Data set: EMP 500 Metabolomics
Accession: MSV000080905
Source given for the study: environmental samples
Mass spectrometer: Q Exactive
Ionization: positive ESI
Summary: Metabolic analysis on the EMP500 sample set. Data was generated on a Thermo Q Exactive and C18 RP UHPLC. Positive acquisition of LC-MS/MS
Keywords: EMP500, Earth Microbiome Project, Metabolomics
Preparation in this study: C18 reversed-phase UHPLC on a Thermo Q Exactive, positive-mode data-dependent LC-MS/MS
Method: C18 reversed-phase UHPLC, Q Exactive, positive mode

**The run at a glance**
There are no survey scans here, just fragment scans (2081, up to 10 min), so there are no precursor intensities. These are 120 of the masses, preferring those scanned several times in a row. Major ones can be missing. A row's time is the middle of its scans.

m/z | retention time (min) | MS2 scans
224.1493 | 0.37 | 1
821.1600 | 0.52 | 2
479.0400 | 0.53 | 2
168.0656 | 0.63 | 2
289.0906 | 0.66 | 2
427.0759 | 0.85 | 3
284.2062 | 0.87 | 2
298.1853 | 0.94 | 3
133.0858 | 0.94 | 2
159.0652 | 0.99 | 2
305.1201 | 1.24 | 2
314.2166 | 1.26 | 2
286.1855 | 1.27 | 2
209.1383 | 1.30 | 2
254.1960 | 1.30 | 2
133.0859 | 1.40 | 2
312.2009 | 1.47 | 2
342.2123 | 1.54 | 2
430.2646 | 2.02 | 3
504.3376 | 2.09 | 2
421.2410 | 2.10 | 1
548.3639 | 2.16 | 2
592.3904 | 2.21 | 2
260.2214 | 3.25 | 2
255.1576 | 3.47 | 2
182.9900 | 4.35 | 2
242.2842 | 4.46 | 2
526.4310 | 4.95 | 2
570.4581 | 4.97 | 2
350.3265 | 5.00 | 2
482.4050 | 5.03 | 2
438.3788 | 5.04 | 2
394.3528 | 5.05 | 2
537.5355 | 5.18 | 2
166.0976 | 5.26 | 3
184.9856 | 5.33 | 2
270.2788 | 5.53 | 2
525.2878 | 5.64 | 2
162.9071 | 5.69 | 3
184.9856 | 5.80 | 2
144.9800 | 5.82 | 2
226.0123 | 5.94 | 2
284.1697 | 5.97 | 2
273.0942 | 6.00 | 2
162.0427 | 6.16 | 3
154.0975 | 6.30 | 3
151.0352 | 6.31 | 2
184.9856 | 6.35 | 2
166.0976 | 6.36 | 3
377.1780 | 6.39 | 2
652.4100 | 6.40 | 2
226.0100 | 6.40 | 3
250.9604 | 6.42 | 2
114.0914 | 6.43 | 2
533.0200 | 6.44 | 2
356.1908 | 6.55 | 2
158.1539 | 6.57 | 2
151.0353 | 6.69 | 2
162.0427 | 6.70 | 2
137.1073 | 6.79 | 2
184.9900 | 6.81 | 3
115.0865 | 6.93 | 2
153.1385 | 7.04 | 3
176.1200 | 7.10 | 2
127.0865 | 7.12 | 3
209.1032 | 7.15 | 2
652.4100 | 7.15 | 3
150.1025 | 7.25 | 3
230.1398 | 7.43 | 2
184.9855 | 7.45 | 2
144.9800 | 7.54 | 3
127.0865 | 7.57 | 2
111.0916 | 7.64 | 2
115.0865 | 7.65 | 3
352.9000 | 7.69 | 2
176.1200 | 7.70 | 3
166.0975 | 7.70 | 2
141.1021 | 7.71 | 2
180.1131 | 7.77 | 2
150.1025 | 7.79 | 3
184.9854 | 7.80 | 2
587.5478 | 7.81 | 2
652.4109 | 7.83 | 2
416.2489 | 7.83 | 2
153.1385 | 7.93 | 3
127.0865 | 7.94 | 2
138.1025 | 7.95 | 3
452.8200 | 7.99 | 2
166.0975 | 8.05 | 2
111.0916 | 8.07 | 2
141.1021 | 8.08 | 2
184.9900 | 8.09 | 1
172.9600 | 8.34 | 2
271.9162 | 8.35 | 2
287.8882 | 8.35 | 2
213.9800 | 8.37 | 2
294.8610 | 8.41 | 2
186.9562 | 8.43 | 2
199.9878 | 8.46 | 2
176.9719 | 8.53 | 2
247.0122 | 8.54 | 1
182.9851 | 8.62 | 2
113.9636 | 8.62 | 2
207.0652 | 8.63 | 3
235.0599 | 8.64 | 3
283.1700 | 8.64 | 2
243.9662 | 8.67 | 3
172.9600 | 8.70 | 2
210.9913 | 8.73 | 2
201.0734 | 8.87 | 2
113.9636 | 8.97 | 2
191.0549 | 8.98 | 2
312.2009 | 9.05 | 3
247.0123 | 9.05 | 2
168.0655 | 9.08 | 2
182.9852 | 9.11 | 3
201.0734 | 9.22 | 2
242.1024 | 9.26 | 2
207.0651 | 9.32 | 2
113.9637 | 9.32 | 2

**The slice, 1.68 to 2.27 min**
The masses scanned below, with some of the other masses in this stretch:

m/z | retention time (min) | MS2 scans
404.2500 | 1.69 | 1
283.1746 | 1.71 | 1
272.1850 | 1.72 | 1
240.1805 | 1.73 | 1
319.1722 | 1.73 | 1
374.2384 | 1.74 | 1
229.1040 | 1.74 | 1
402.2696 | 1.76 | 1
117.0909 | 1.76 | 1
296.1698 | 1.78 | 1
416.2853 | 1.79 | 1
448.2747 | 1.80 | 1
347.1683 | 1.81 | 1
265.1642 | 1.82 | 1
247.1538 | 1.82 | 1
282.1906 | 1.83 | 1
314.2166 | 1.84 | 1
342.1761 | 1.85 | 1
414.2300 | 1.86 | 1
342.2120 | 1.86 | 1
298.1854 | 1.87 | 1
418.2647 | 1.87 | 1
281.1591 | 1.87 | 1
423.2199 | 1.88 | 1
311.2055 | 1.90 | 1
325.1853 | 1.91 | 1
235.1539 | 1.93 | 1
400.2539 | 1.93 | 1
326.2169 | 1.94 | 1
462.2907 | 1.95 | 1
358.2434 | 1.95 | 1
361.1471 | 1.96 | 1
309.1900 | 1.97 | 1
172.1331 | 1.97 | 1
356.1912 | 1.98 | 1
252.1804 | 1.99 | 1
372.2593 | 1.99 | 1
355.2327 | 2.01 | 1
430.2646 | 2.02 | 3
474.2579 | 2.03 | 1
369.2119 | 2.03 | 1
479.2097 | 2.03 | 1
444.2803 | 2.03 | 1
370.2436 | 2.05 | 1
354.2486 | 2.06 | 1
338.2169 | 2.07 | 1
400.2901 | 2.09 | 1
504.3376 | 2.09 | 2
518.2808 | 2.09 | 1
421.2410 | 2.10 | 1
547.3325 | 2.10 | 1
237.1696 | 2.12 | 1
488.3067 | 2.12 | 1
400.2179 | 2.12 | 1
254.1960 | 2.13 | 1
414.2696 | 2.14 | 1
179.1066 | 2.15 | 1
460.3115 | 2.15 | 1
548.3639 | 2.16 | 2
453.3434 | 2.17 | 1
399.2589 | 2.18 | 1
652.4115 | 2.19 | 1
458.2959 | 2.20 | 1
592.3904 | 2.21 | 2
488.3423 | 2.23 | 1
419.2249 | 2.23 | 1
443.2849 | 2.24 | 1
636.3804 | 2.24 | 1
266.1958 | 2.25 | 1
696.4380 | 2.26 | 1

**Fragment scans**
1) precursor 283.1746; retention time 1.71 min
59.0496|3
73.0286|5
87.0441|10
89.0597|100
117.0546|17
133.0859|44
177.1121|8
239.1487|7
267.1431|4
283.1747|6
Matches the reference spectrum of Hexaethylene glycol. Formula C12H26O7, ion [M+H]+, structure OCCOCCOCCOCCOCCOCCO.
Fragment ions:
- m/z 87.0441 C4H7O2+
- m/z 89.0597 C4H9O2+
- m/z 177.1121 C8H17O4+
- m/z 239.1487 C10H23O6+ (C2H4O lost)
- m/z 283.1747 C12H27O7+ (precursor)

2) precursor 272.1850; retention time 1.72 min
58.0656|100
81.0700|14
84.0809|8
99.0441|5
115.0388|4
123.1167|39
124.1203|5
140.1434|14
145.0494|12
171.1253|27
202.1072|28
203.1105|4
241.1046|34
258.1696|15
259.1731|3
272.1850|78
Likely formula C14H25NO4 ([M+H]+, ion C14H26NO4+).
Candidates for C14H25NO4 [M+H]+, with the chance of each:
- COC(=O)CCC(=O)OC1CC(C)(C)NC(C)(C)C1 34%
- CC1(C)CC(OC(=O)CCCC(=O)O)CC(C)(C)N1 6%
- COC(=O)C(C)C(=O)OC1CC(C)(C)NC(C)(C)C1 (in silico) 4%
- COC(=O)CC(=O)OC1CC(C)(C)N(C)C(C)(C)C1 4%
- CC(CC(=O)OC1CC(C)(C)NC(C)(C)C1)C(=O)O 4%
- something else 48%
Fragment ions:
- m/z 58.0656 C3H8N+
- m/z 81.0700 C6H9+
- m/z 84.0809 C5H10N+
- m/z 99.0441 C5H7O2+
- m/z 115.0388 C5H7O3+
- m/z 123.1167 C9H15+
- m/z 140.1434 C9H18N+
- m/z 145.0494 C6H9O4+
- m/z 202.1072 C9H16NO4+ (C5H10 lost)
- m/z 258.1696 C13H24NO4+ (CH2 lost)
- m/z 272.1850 C14H26NO4+ (precursor)

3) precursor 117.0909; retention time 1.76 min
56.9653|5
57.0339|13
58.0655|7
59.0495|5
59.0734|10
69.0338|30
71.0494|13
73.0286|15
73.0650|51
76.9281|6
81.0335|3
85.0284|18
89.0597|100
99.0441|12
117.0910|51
Ion formula C6H13O2+; adduct and structure open. Possibly formed in the source.
Fragment ions:
- m/z 57.0339 C3H5O+ (C3H8O lost)
- m/z 59.0495 C3H7O+ (C3H6O lost)
- m/z 69.0338 C4H5O+
- m/z 71.0494 C4H7O+ (C2H6O lost)
- m/z 73.0286 C3H5O2+ (C3H8 lost)
- m/z 73.0650 C4H9O+ (C2H4O lost)
- m/z 89.0597 C4H9O2+ (C2H4 lost)
- m/z 117.0910 C6H13O2+ (precursor)

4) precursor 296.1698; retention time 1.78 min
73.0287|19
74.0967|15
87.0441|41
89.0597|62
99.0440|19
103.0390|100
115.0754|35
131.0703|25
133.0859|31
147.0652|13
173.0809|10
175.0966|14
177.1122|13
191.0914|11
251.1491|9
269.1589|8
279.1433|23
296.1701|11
Ion formula C12H26NO7+; adduct and structure open.
Fragment ions:
- m/z 73.0287 C3H5O2+
- m/z 87.0441 C4H7O2+
- m/z 89.0597 C4H9O2+
- m/z 99.0440 C5H7O2+
- m/z 103.0390 C4H7O3+
- m/z 115.0754 C6H11O2+
- m/z 131.0703 C6H11O3+
- m/z 147.0652 C6H11O4+
- m/z 175.0966 C8H15O4+
- m/z 177.1122 C8H17O4+
- m/z 191.0914 C8H15O5+
- m/z 251.1491 C11H23O6+ (CH3NO lost)
- m/z 269.1589 C11H25O7+ (HCN lost)
- m/z 279.1433 C12H23O7+ (NH3 lost)
- m/z 296.1701 C12H26NO7+ (precursor)

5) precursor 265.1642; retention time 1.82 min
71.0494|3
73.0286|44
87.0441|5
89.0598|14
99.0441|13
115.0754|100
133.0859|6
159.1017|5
Ion formula C12H25O6+; adduct and structure open.
Fragment ions:
- m/z 73.0286 C3H5O2+
- m/z 87.0441 C4H7O2+
- m/z 89.0598 C4H9O2+
- m/z 99.0441 C5H7O2+
- m/z 115.0754 C6H11O2+
- m/z 159.1017 C8H15O3+

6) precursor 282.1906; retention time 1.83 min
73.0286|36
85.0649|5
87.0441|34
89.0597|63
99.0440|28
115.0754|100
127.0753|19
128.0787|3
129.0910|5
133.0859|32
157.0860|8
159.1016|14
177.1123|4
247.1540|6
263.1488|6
Likely formula C12H24O6 ([M+NH4]+, ion C12H28NO6+).
Fragment ions:
- m/z 73.0286 C3H5O2+
- m/z 85.0649 C5H9O+
- m/z 87.0441 C4H7O2+
- m/z 89.0597 C4H9O2+
- m/z 99.0440 C5H7O2+
- m/z 115.0754 C6H11O2+
- m/z 127.0753 C7H11O2+
- m/z 129.0910 C7H13O2+
- m/z 177.1123 C8H17O4+
- m/z 247.1540 C12H23O5+ (H2O + NH3 lost)

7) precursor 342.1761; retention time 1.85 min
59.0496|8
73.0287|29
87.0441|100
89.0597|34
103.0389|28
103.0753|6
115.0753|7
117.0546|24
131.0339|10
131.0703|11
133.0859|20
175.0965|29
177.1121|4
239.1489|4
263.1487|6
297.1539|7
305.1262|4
Best ion formula, uncertain: C13H28NO9+.
Fragment ions:
- m/z 59.0496 C3H7O+
- m/z 73.0287 C3H5O2+
- m/z 87.0441 C4H7O2+
- m/z 89.0597 C4H9O2+
- m/z 103.0389 C4H7O3+
- m/z 103.0753 C5H11O2+
- m/z 115.0753 C6H11O2+
- m/z 117.0546 C5H9O3+
- m/z 131.0339 C5H7O4+
- m/z 131.0703 C6H11O3+
- m/z 175.0965 C8H15O4+
- m/z 177.1121 C8H17O4+
- m/z 239.1489 C10H23O6+
- m/z 263.1487 C12H23O6+ (CH5NO3 lost)
- m/z 297.1539 C12H25O8+ (CH3NO lost)

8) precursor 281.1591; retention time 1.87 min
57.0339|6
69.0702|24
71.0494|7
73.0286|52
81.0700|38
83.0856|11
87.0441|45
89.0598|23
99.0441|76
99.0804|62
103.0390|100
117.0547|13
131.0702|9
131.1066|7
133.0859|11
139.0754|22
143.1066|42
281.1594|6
Ion formula C12H25O7+; adduct and structure open.
Fragment ions:
- m/z 57.0339 C3H5O+
- m/z 69.0702 C5H9+
- m/z 71.0494 C4H7O+
- m/z 73.0286 C3H5O2+
- m/z 81.0700 C6H9+
- m/z 83.0856 C6H11+
- m/z 87.0441 C4H7O2+
- m/z 89.0598 C4H9O2+
- m/z 99.0441 C5H7O2+
- m/z 99.0804 C6H11O+
- m/z 103.0390 C4H7O3+
- m/z 117.0547 C5H9O3+
- m/z 131.0702 C6H11O3+
- m/z 131.1066 C7H15O2+
- m/z 139.0754 C8H11O2+
- m/z 143.1066 C8H15O2+
- m/z 281.1594 C12H25O7+ (precursor)

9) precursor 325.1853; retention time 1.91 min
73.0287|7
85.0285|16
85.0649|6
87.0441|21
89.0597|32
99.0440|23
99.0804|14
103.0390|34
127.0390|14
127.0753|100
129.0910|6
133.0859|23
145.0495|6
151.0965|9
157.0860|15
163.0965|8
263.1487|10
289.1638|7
Likely formula C14H28O8 ([M+H]+, ion C14H29O8+).
Candidates for C14H28O8 [M+H]+, with the chance of each:
- formylmethyl hexaethylene glycol, O=CCOCCOCCOCCOCCOCCOCCO 10%
- something else 90%
Fragment ions:
- m/z 73.0287 C3H5O2+
- m/z 85.0285 C4H5O2+
- m/z 85.0649 C5H9O+
- m/z 87.0441 C4H7O2+
- m/z 89.0597 C4H9O2+
- m/z 99.0440 C5H7O2+
- m/z 99.0804 C6H11O+
- m/z 103.0390 C4H7O3+
- m/z 127.0390 C6H7O3+
- m/z 127.0753 C7H11O2+
- m/z 129.0910 C7H13O2+
- m/z 145.0495 C6H9O4+
- m/z 151.0965 C6H15O4+
- m/z 157.0860 C8H13O3+
- m/z 163.0965 C7H15O4+
- m/z 263.1487 C12H23O6+ (C2H6O2 lost)
- m/z 289.1638 C14H25O6+ (2 H2O lost)

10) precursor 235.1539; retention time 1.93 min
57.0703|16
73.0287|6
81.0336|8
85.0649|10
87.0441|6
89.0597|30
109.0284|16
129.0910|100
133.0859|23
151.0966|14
Ion formula C11H23O5+; adduct and structure open. Likely class: Organooxygen compounds.
Fragment ions:
- m/z 57.0703 C4H9+
- m/z 73.0287 C3H5O2+
- m/z 81.0336 C5H5O+
- m/z 85.0649 C5H9O+
- m/z 87.0441 C4H7O2+
- m/z 89.0597 C4H9O2+
- m/z 109.0284 C6H5O2+
- m/z 129.0910 C7H13O2+
- m/z 151.0966 C6H15O4+ (C5H8O lost)

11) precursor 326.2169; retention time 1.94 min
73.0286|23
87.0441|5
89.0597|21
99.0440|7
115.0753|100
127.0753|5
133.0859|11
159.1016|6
Likely formula C14H28O7 ([M+NH4]+, ion C14H32NO7+).
Candidates for C14H28O7 [M+NH4]+, with the chance of each:
- CC(=O)CCOCCOCCOCCOCCOCCO 41%
- C=COCCOCCOCCOCCOCCOCCO 26%
- CCCC(=O)OCCOCCOCCOCCOCCO 3%
- something else 30%
Fragment ions:
- m/z 73.0286 C3H5O2+
- m/z 87.0441 C4H7O2+
- m/z 89.0597 C4H9O2+
- m/z 99.0440 C5H7O2+
- m/z 115.0753 C6H11O2+
- m/z 127.0753 C7H11O2+
- m/z 159.1016 C8H15O3+

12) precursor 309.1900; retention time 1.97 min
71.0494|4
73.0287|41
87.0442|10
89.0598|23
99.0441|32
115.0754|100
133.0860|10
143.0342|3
Appears at about the same time as scan 11, and together they fit one molecule, C14H28O7, as [M+NH4]+ there and [M+H]+ here. The ion is then C14H29O7+.
Fragment ions:
- m/z 73.0287 C3H5O2+
- m/z 87.0442 C4H7O2+
- m/z 89.0598 C4H9O2+
- m/z 99.0441 C5H7O2+
- m/z 115.0754 C6H11O2+

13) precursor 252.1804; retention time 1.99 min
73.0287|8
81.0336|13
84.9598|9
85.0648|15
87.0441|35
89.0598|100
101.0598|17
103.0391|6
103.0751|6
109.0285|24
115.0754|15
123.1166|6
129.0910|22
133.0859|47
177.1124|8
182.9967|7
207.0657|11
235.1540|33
Ion formula C11H26NO5+; adduct and structure open.
Fragment ions:
- m/z 73.0287 C3H5O2+
- m/z 81.0336 C5H5O+
- m/z 85.0648 C5H9O+
- m/z 87.0441 C4H7O2+
- m/z 89.0598 C4H9O2+
- m/z 101.0598 C5H9O2+
- m/z 103.0391 C4H7O3+
- m/z 103.0751 C5H11O2+
- m/z 109.0285 C6H5O2+
- m/z 115.0754 C6H11O2+
- m/z 123.1166 C9H15+
- m/z 129.0910 C7H13O2+
- m/z 177.1124 C8H17O4+ (C3H9NO lost)
- m/z 235.1540 C11H23O5+ (NH3 lost)

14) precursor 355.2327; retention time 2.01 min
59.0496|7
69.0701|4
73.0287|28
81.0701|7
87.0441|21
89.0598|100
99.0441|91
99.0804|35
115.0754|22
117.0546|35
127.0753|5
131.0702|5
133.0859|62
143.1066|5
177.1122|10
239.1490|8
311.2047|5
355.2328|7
Likely formula C16H34O8 ([M+H]+, ion C16H35O8+).
Fragment ions:
- m/z 59.0496 C3H7O+
- m/z 69.0701 C5H9+
- m/z 73.0287 C3H5O2+
- m/z 81.0701 C6H9+
- m/z 87.0441 C4H7O2+
- m/z 89.0598 C4H9O2+
- m/z 99.0441 C5H7O2+
- m/z 99.0804 C6H11O+
- m/z 115.0754 C6H11O2+
- m/z 117.0546 C5H9O3+
- m/z 127.0753 C7H11O2+
- m/z 131.0702 C6H11O3+
- m/z 143.1066 C8H15O2+
- m/z 177.1122 C8H17O4+
- m/z 239.1490 C10H23O6+
- m/z 355.2328 C16H35O8+ (precursor)

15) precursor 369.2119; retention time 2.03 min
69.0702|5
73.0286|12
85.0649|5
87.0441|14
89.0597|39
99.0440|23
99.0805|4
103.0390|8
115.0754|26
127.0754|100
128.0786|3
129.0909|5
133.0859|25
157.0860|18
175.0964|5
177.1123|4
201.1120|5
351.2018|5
Likely formula C16H32O9 ([M+H]+, ion C16H33O9+).
Fragment ions:
- m/z 69.0702 C5H9+
- m/z 73.0286 C3H5O2+
- m/z 85.0649 C5H9O+
- m/z 87.0441 C4H7O2+
- m/z 89.0597 C4H9O2+
- m/z 99.0440 C5H7O2+
- m/z 99.0805 C6H11O+
- m/z 103.0390 C4H7O3+
- m/z 115.0754 C6H11O2+
- m/z 127.0754 C7H11O2+
- m/z 129.0909 C7H13O2+
- m/z 157.0860 C8H13O3+
- m/z 175.0964 C8H15O4+
- m/z 201.1120 C10H17O4+
- m/z 351.2018 C16H31O8+ (H2O lost)

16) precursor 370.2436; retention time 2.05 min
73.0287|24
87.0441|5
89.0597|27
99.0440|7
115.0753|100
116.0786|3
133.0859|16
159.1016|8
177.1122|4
Likely formula C16H32O8 ([M+NH4]+, ion C16H36NO8+).
Fragment ions:
- m/z 73.0287 C3H5O2+
- m/z 87.0441 C4H7O2+
- m/z 89.0597 C4H9O2+
- m/z 99.0440 C5H7O2+
- m/z 115.0753 C6H11O2+
- m/z 159.1016 C8H15O3+

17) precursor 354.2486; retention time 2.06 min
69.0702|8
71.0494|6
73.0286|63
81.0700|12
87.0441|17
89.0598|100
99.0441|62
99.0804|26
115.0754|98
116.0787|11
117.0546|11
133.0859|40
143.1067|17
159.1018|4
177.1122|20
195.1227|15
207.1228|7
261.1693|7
Likely formula C16H32O7 ([M+NH4]+, ion C16H36NO7+).
Fragment ions:
- m/z 69.0702 C5H9+
- m/z 71.0494 C4H7O+
- m/z 73.0286 C3H5O2+
- m/z 81.0700 C6H9+
- m/z 87.0441 C4H7O2+
- m/z 89.0598 C4H9O2+
- m/z 99.0441 C5H7O2+
- m/z 99.0804 C6H11O+
- m/z 115.0754 C6H11O2+
- m/z 117.0546 C5H9O3+
- m/z 143.1067 C8H15O2+
- m/z 159.1018 C8H15O3+
- m/z 177.1122 C8H17O4+
- m/z 195.1227 C8H19O5+
- m/z 207.1228 C9H19O5+
- m/z 261.1693 C13H25O5+

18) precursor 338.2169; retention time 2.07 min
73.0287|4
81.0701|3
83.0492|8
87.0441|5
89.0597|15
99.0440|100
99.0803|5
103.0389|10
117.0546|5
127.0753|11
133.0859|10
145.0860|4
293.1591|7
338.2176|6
Likely formula C15H28O7 ([M+NH4]+, ion C15H32NO7+).
Candidates for C15H28O7 [M+NH4]+, with the chance of each:
- C#CCOCCOCCOCCOCCOCCOCCO 26%
- 1,4,7,10,13,16-hexaoxacyclohenicosan-17-one, O=C1CCCCOCCOCCOCCOCCOCCO1 4%
- something else 70%
Fragment ions:
- m/z 83.0492 C5H7O+
- m/z 87.0441 C4H7O2+
- m/z 89.0597 C4H9O2+
- m/z 99.0440 C5H7O2+
- m/z 99.0803 C6H11O+
- m/z 103.0389 C4H7O3+
- m/z 117.0546 C5H9O3+
- m/z 127.0753 C7H11O2+
- m/z 145.0860 C7H13O3+
- m/z 293.1591 C13H25O7+ (C2H7N lost)
- m/z 338.2176 C15H32NO7+ (precursor)

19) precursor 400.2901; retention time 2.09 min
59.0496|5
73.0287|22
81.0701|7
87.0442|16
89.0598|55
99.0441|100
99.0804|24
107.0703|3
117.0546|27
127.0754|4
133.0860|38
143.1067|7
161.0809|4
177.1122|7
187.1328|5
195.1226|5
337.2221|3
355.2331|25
Likely formula C18H38O8 ([M+NH4]+, ion C18H42NO8+). Likely class: Organooxygen compounds.
Fragment ions:
- m/z 59.0496 C3H7O+
- m/z 73.0287 C3H5O2+
- m/z 81.0701 C6H9+
- m/z 87.0442 C4H7O2+
- m/z 89.0598 C4H9O2+
- m/z 99.0441 C5H7O2+
- m/z 99.0804 C6H11O+
- m/z 117.0546 C5H9O3+
- m/z 127.0754 C7H11O2+
- m/z 143.1067 C8H15O2+
- m/z 177.1122 C8H17O4+
- m/z 187.1328 C10H19O3+
- m/z 195.1226 C8H19O5+
- m/z 355.2331 C16H35O8+ (C2H7N lost)

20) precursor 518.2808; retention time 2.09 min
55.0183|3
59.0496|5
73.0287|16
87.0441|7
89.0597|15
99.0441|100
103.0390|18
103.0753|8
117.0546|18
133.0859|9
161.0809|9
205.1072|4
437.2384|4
Likely formula C21H40O13 ([M+NH4]+, ion C21H44NO13+). Likely class: Carboxylic acids and derivatives.
Fragment ions:
- m/z 59.0496 C3H7O+
- m/z 73.0287 C3H5O2+
- m/z 87.0441 C4H7O2+
- m/z 89.0597 C4H9O2+
- m/z 99.0441 C5H7O2+
- m/z 103.0390 C4H7O3+
- m/z 103.0753 C5H11O2+
- m/z 117.0546 C5H9O3+
- m/z 161.0809 C7H13O4+
- m/z 205.1072 C9H17O5+

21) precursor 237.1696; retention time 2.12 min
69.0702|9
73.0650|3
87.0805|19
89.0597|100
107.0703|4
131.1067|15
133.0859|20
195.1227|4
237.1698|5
Ion formula C11H25O5+; adduct and structure open. Likely class: Organooxygen compounds.
Fragment ions:
- m/z 69.0702 C5H9+
- m/z 87.0805 C5H11O+
- m/z 89.0597 C4H9O2+
- m/z 131.1067 C7H15O2+
- m/z 237.1698 C11H25O5+ (precursor)

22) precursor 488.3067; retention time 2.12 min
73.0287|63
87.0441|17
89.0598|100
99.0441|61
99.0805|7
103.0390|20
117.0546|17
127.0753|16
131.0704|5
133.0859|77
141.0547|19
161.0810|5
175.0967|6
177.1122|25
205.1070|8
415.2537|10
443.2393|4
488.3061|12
Likely formula C21H42O11 ([M+NH4]+, ion C21H46NO11+).
Candidates for C21H42O11 [M+NH4]+, with the chance of each:
- OCCOCCOCCOCCOCCOCCOCCOCCOCCOCC1CO1 13%
- CCOC(=O)CCOCCOCCOCCOCCOCCOCCOCCOCCO 10%
- something else 77%
Fragment ions:
- m/z 73.0287 C3H5O2+
- m/z 87.0441 C4H7O2+
- m/z 89.0598 C4H9O2+
- m/z 99.0441 C5H7O2+
- m/z 99.0805 C6H11O+
- m/z 103.0390 C4H7O3+
- m/z 117.0546 C5H9O3+
- m/z 127.0753 C7H11O2+
- m/z 131.0704 C6H11O3+
- m/z 141.0547 C7H9O3+
- m/z 161.0810 C7H13O4+
- m/z 175.0967 C8H15O4+
- m/z 177.1122 C8H17O4+
- m/z 205.1070 C9H17O5+
- m/z 415.2537 C18H39O10+ (C3H7NO lost)
- m/z 488.3061 C21H46NO11+ (precursor)

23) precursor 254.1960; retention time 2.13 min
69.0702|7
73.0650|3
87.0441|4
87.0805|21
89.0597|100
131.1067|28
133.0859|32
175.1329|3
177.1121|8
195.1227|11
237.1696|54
Likely 2-[2-[2-(2-propoxyethoxy)ethoxy]ethoxy]ethanol, CCCOCCOCCOCCOCCO (C11H24O5, [M+NH4]+). Likely class: Organooxygen compounds.
Candidates for C11H24O5 [M+NH4]+, with the chance of each:
- 2-[2-[2-(2-propoxyethoxy)ethoxy]ethoxy]ethanol, CCCOCCOCCOCCOCCO 74%
- something else 26%
Fragment ions:
- m/z 69.0702 C5H9+
- m/z 87.0441 C4H7O2+
- m/z 87.0805 C5H11O+
- m/z 89.0597 C4H9O2+
- m/z 131.1067 C7H15O2+
- m/z 177.1121 C8H17O4+
- m/z 195.1227 C8H19O5+ (C3H9N lost)
- m/z 237.1696 C11H25O5+ (NH3 lost)

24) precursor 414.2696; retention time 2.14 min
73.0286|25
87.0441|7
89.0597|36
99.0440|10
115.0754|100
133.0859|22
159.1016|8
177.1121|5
Likely formula C18H36O9 ([M+NH4]+, ion C18H40NO9+).
Candidates for C18H36O9 [M+NH4]+, with the chance of each:
- C=COCCOCCOCCOCCOCCOCCOCCOCCO 17%
- CCCC(=O)OCCOCCOCCOCCOCCOCCOCCO 8%
- CC(=O)CCOCCOCCOCCOCCOCCOCCOCCO (in silico) 4%
- something else 71%
Fragment ions:
- m/z 73.0286 C3H5O2+
- m/z 87.0441 C4H7O2+
- m/z 89.0597 C4H9O2+
- m/z 99.0440 C5H7O2+
- m/z 115.0754 C6H11O2+
- m/z 159.1016 C8H15O3+
- m/z 177.1121 C8H17O4+

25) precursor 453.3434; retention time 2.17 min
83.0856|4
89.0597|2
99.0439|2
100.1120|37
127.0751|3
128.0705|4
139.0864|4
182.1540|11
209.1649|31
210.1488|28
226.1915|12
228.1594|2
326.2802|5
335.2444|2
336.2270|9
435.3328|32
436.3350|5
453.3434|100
Ion formula C24H45N4O4+; adduct and structure open.
Fragment ions:
- m/z 83.0856 C6H11+
- m/z 99.0439 C5H7O2+
- m/z 100.1120 C6H14N+
- m/z 127.0751 C7H11O2+
- m/z 128.0705 C6H10NO2+
- m/z 139.0864 C7H11N2O+
- m/z 182.1540 C11H20NO+
- m/z 209.1649 C12H21N2O+
- m/z 210.1488 C12H20NO2+
- m/z 226.1915 C12H24N3O+
- m/z 228.1594 C12H22NO3+
- m/z 326.2802 C18H36N3O2+
- m/z 335.2444 C18H31N4O2+
- m/z 336.2270 C18H30N3O3+
- m/z 435.3328 C24H43N4O3+ (H2O lost)
- m/z 453.3434 C24H45N4O4+ (precursor)

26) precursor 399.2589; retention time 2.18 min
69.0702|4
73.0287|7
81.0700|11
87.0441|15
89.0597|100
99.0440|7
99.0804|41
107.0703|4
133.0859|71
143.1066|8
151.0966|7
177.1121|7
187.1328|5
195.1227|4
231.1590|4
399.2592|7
Ion formula C18H39O9+; adduct and structure open. Likely class: Organooxygen compounds.
Fragment ions:
- m/z 69.0702 C5H9+
- m/z 73.0287 C3H5O2+
- m/z 81.0700 C6H9+
- m/z 87.0441 C4H7O2+
- m/z 89.0597 C4H9O2+
- m/z 99.0440 C5H7O2+
- m/z 99.0804 C6H11O+
- m/z 107.0703 C4H11O3+
- m/z 143.1066 C8H15O2+
- m/z 151.0966 C6H15O4+
- m/z 177.1121 C8H17O4+
- m/z 187.1328 C10H19O3+
- m/z 195.1227 C8H19O5+
- m/z 399.2592 C18H39O9+ (precursor)

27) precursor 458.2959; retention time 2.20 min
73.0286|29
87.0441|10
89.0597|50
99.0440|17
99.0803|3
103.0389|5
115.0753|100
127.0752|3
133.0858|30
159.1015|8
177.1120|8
Likely formula C20H40O10 ([M+NH4]+, ion C20H44NO10+).
Candidates for C20H40O10 [M+NH4]+, with the chance of each:
- C=COCCOCCOCCOCCOCCOCCOCCOCCOCCO (in silico) 8%
- CCCOC(=O)CCOCCOCCOCCOCCOCCOCCOCCO (in silico) 5%
- something else 87%
Fragment ions:
- m/z 73.0286 C3H5O2+
- m/z 87.0441 C4H7O2+
- m/z 89.0597 C4H9O2+
- m/z 99.0440 C5H7O2+
- m/z 103.0389 C4H7O3+
- m/z 115.0753 C6H11O2+
- m/z 159.1015 C8H15O3+
- m/z 177.1120 C8H17O4+

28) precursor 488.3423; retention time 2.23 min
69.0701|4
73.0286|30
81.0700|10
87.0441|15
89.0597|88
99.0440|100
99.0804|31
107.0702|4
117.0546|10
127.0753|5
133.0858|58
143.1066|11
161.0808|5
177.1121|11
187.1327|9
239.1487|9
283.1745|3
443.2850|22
Likely formula C22H46O10 ([M+NH4]+, ion C22H50NO10+). Likely class: Organooxygen compounds.
Fragment ions:
- m/z 69.0701 C5H9+
- m/z 73.0286 C3H5O2+
- m/z 81.0700 C6H9+
- m/z 87.0441 C4H7O2+
- m/z 89.0597 C4H9O2+
- m/z 99.0440 C5H7O2+
- m/z 99.0804 C6H11O+
- m/z 117.0546 C5H9O3+
- m/z 127.0753 C7H11O2+
- m/z 143.1066 C8H15O2+
- m/z 161.0808 C7H13O4+
- m/z 177.1121 C8H17O4+
- m/z 187.1327 C10H19O3+
- m/z 239.1487 C10H23O6+
- m/z 443.2850 C20H43O10+ (C2H7N lost)

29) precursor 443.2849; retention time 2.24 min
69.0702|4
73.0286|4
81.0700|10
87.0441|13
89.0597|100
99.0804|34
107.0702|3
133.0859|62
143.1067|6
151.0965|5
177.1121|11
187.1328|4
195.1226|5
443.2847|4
Likely formula C20H42O10 ([M+H]+, ion C20H43O10+).
Candidates for C20H42O10 [M+H]+, with the chance of each:
- CCC(CO)(COCCOCCOCCO)COCCOCCOCCOCCO (in silico) 8%
- CCC(COCCOCCO)(COCCOCCO)COCCOCCOCCO 7%
- CCC(O)COCCOCCOCCOCCOCCOCCOCCOCCO 4%
- OCCOCCOCCOCCOCCCCC(O)COCCOCCOCCO (in silico) 3%
- something else 78%
Fragment ions:
- m/z 73.0286 C3H5O2+
- m/z 81.0700 C6H9+
- m/z 87.0441 C4H7O2+
- m/z 89.0597 C4H9O2+
- m/z 99.0804 C6H11O+
- m/z 143.1067 C8H15O2+
- m/z 151.0965 C6H15O4+
- m/z 177.1121 C8H17O4+
- m/z 187.1328 C10H19O3+
- m/z 195.1226 C8H19O5+
- m/z 443.2847 C20H43O10+ (precursor)

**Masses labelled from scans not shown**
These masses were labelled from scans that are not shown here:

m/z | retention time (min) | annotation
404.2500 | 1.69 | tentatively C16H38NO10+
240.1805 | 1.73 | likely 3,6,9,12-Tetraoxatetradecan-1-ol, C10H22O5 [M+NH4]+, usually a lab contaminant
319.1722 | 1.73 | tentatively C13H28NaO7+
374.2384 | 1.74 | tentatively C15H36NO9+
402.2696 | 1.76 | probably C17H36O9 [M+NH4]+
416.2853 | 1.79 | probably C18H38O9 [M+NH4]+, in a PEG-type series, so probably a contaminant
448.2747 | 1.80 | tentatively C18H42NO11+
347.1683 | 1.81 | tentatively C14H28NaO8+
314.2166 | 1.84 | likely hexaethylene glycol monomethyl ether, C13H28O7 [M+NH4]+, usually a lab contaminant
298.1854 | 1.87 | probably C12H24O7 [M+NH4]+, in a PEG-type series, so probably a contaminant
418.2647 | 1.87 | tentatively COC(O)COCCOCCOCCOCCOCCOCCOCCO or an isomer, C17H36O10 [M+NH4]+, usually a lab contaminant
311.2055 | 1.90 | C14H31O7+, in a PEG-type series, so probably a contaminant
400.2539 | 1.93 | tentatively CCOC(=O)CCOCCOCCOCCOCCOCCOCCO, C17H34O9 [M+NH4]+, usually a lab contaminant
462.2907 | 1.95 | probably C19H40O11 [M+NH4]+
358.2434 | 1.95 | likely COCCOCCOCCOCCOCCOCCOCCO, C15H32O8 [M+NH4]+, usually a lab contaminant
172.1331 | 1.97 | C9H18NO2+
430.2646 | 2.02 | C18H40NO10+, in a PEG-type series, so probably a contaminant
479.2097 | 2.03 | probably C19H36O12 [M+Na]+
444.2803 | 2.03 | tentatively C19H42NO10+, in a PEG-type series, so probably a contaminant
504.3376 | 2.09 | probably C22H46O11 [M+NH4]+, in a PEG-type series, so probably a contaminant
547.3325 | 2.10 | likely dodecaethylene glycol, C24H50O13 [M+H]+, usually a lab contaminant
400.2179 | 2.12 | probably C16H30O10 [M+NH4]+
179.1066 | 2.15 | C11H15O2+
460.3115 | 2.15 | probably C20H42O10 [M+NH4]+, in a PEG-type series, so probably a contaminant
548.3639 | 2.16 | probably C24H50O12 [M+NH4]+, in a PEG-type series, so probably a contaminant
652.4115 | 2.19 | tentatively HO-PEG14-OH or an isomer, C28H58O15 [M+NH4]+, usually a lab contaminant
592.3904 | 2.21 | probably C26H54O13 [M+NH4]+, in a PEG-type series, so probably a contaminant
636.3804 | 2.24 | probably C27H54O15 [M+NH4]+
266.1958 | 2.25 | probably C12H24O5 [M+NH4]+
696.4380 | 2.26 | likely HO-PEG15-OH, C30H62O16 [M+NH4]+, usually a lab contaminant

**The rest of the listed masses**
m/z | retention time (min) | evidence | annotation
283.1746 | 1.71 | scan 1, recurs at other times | putatively Hexaethylene glycol, C12H26O7 [M+H]+, usually a lab contaminant (perhaps background, or a peak's tail)
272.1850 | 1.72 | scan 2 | probably C14H25NO4 [M+H]+
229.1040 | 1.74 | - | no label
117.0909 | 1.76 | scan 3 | C6H13O2+
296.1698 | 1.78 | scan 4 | C12H26NO7+
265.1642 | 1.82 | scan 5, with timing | probably [M+H]+ of the molecule that gives 282.1906 (C12H24O6), in a PEG-type series, so probably a contaminant
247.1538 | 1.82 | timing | probably [M+H-H2O]+ of the molecule that gives 282.1906 (C12H24O6), in a PEG-type series, so probably a contaminant
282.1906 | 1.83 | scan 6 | probably C12H24O6 [M+NH4]+, in a PEG-type series, so probably a contaminant
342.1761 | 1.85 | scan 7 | tentatively C13H28NO9+
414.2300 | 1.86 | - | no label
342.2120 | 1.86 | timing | probably [M+NH4]+ of the molecule that gives 325.1853 (C14H28O8), in a PEG-type series, so probably a contaminant
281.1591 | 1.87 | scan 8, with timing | probably [M+H]+ of the molecule that gives 298.1854 (C12H24O7), in a PEG-type series, so probably a contaminant
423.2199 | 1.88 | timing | probably [M+Na]+ of the molecule that gives 418.2647 (tentatively COC(O)COCCOCCOCCOCCOCCOCCOCCO or an isomer), usually a lab contaminant
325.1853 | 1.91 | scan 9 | probably C14H28O8 [M+H]+, in a PEG-type series, so probably a contaminant
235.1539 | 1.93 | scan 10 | C11H23O5+
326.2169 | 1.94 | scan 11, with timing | probably [M+NH4]+ of the molecule that gives 309.1900 (C14H28O7)
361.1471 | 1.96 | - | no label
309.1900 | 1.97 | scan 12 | probably C14H28O7 [M+H]+
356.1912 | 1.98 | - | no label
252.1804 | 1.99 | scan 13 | C11H26NO5+
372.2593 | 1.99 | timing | probably [M+NH4]+ of the molecule that gives 355.2327 (C16H34O8), in a PEG-type series, so probably a contaminant
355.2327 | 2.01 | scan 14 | probably C16H34O8 [M+H]+, in a PEG-type series, so probably a contaminant
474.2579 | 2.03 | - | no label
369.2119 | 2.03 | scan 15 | probably C16H32O9 [M+H]+, in a PEG-type series, so probably a contaminant
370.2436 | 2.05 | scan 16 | probably C16H32O8 [M+NH4]+, in a PEG-type series, so probably a contaminant
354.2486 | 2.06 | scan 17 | probably C16H32O7 [M+NH4]+
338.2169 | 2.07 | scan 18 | probably C15H28O7 [M+NH4]+
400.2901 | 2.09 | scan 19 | probably C18H38O8 [M+NH4]+, in a PEG-type series, so probably a contaminant
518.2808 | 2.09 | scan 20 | probably C21H40O13 [M+NH4]+
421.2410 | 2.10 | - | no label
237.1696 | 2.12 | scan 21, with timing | probably [M+H]+ of the molecule that gives 254.1960 (C11H24O5), usually a lab contaminant
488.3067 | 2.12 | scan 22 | probably C21H42O11 [M+NH4]+, in a PEG-type series, so probably a contaminant
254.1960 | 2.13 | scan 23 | likely 2-[2-[2-(2-propoxyethoxy)ethoxy]ethoxy]ethanol, C11H24O5 [M+NH4]+, usually a lab contaminant
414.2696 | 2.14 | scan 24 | probably C18H36O9 [M+NH4]+, in a PEG-type series, so probably a contaminant
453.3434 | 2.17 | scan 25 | C24H45N4O4+
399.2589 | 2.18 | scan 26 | C18H39O9+, in a PEG-type series, so probably a contaminant
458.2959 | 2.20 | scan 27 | probably C20H40O10 [M+NH4]+, in a PEG-type series, so probably a contaminant
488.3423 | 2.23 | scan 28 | probably C22H46O10 [M+NH4]+, in a PEG-type series, so probably a contaminant
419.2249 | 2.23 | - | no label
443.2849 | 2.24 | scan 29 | probably C20H42O10 [M+H]+, in a PEG-type series, so probably a contaminant

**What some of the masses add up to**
- At 1.83 min, 3 masses probably come from one molecule, C12H24O6, in a PEG-type series, so probably a contaminant: 282.1906 [M+NH4]+, 265.1642 [M+H]+ and 247.1538 [M+H-H2O]+.
- At 1.87 min, 2 masses probably come from one molecule, C12H24O7, in a PEG-type series, so probably a contaminant: 298.1854 [M+NH4]+ and 281.1591 [M+H]+.
- At 1.87 min, 2 masses probably come from one molecule, tentatively COC(O)COCCOCCOCCOCCOCCOCCOCCO or an isomer (C17H36O10), usually a lab contaminant: 418.2647 [M+NH4]+ and 423.2199 [M+Na]+.
- At 1.91 min, 2 masses probably come from one molecule, C14H28O8, in a PEG-type series, so probably a contaminant: 325.1853 [M+H]+ and 342.2120 [M+NH4]+.
- At 1.97 min, 2 masses probably come from one molecule, C14H28O7: 309.1900 [M+H]+ and 326.2169 [M+NH4]+.
- At 2.01 min, 2 masses probably come from one molecule, C16H34O8, in a PEG-type series, so probably a contaminant: 355.2327 [M+H]+ and 372.2593 [M+NH4]+.
- At 2.13 min, 2 masses probably come from one molecule, likely 2-[2-[2-(2-propoxyethoxy)ethoxy]ethoxy]ethanol (C11H24O5), usually a lab contaminant: 254.1960 [M+NH4]+ and 237.1696 [M+H]+.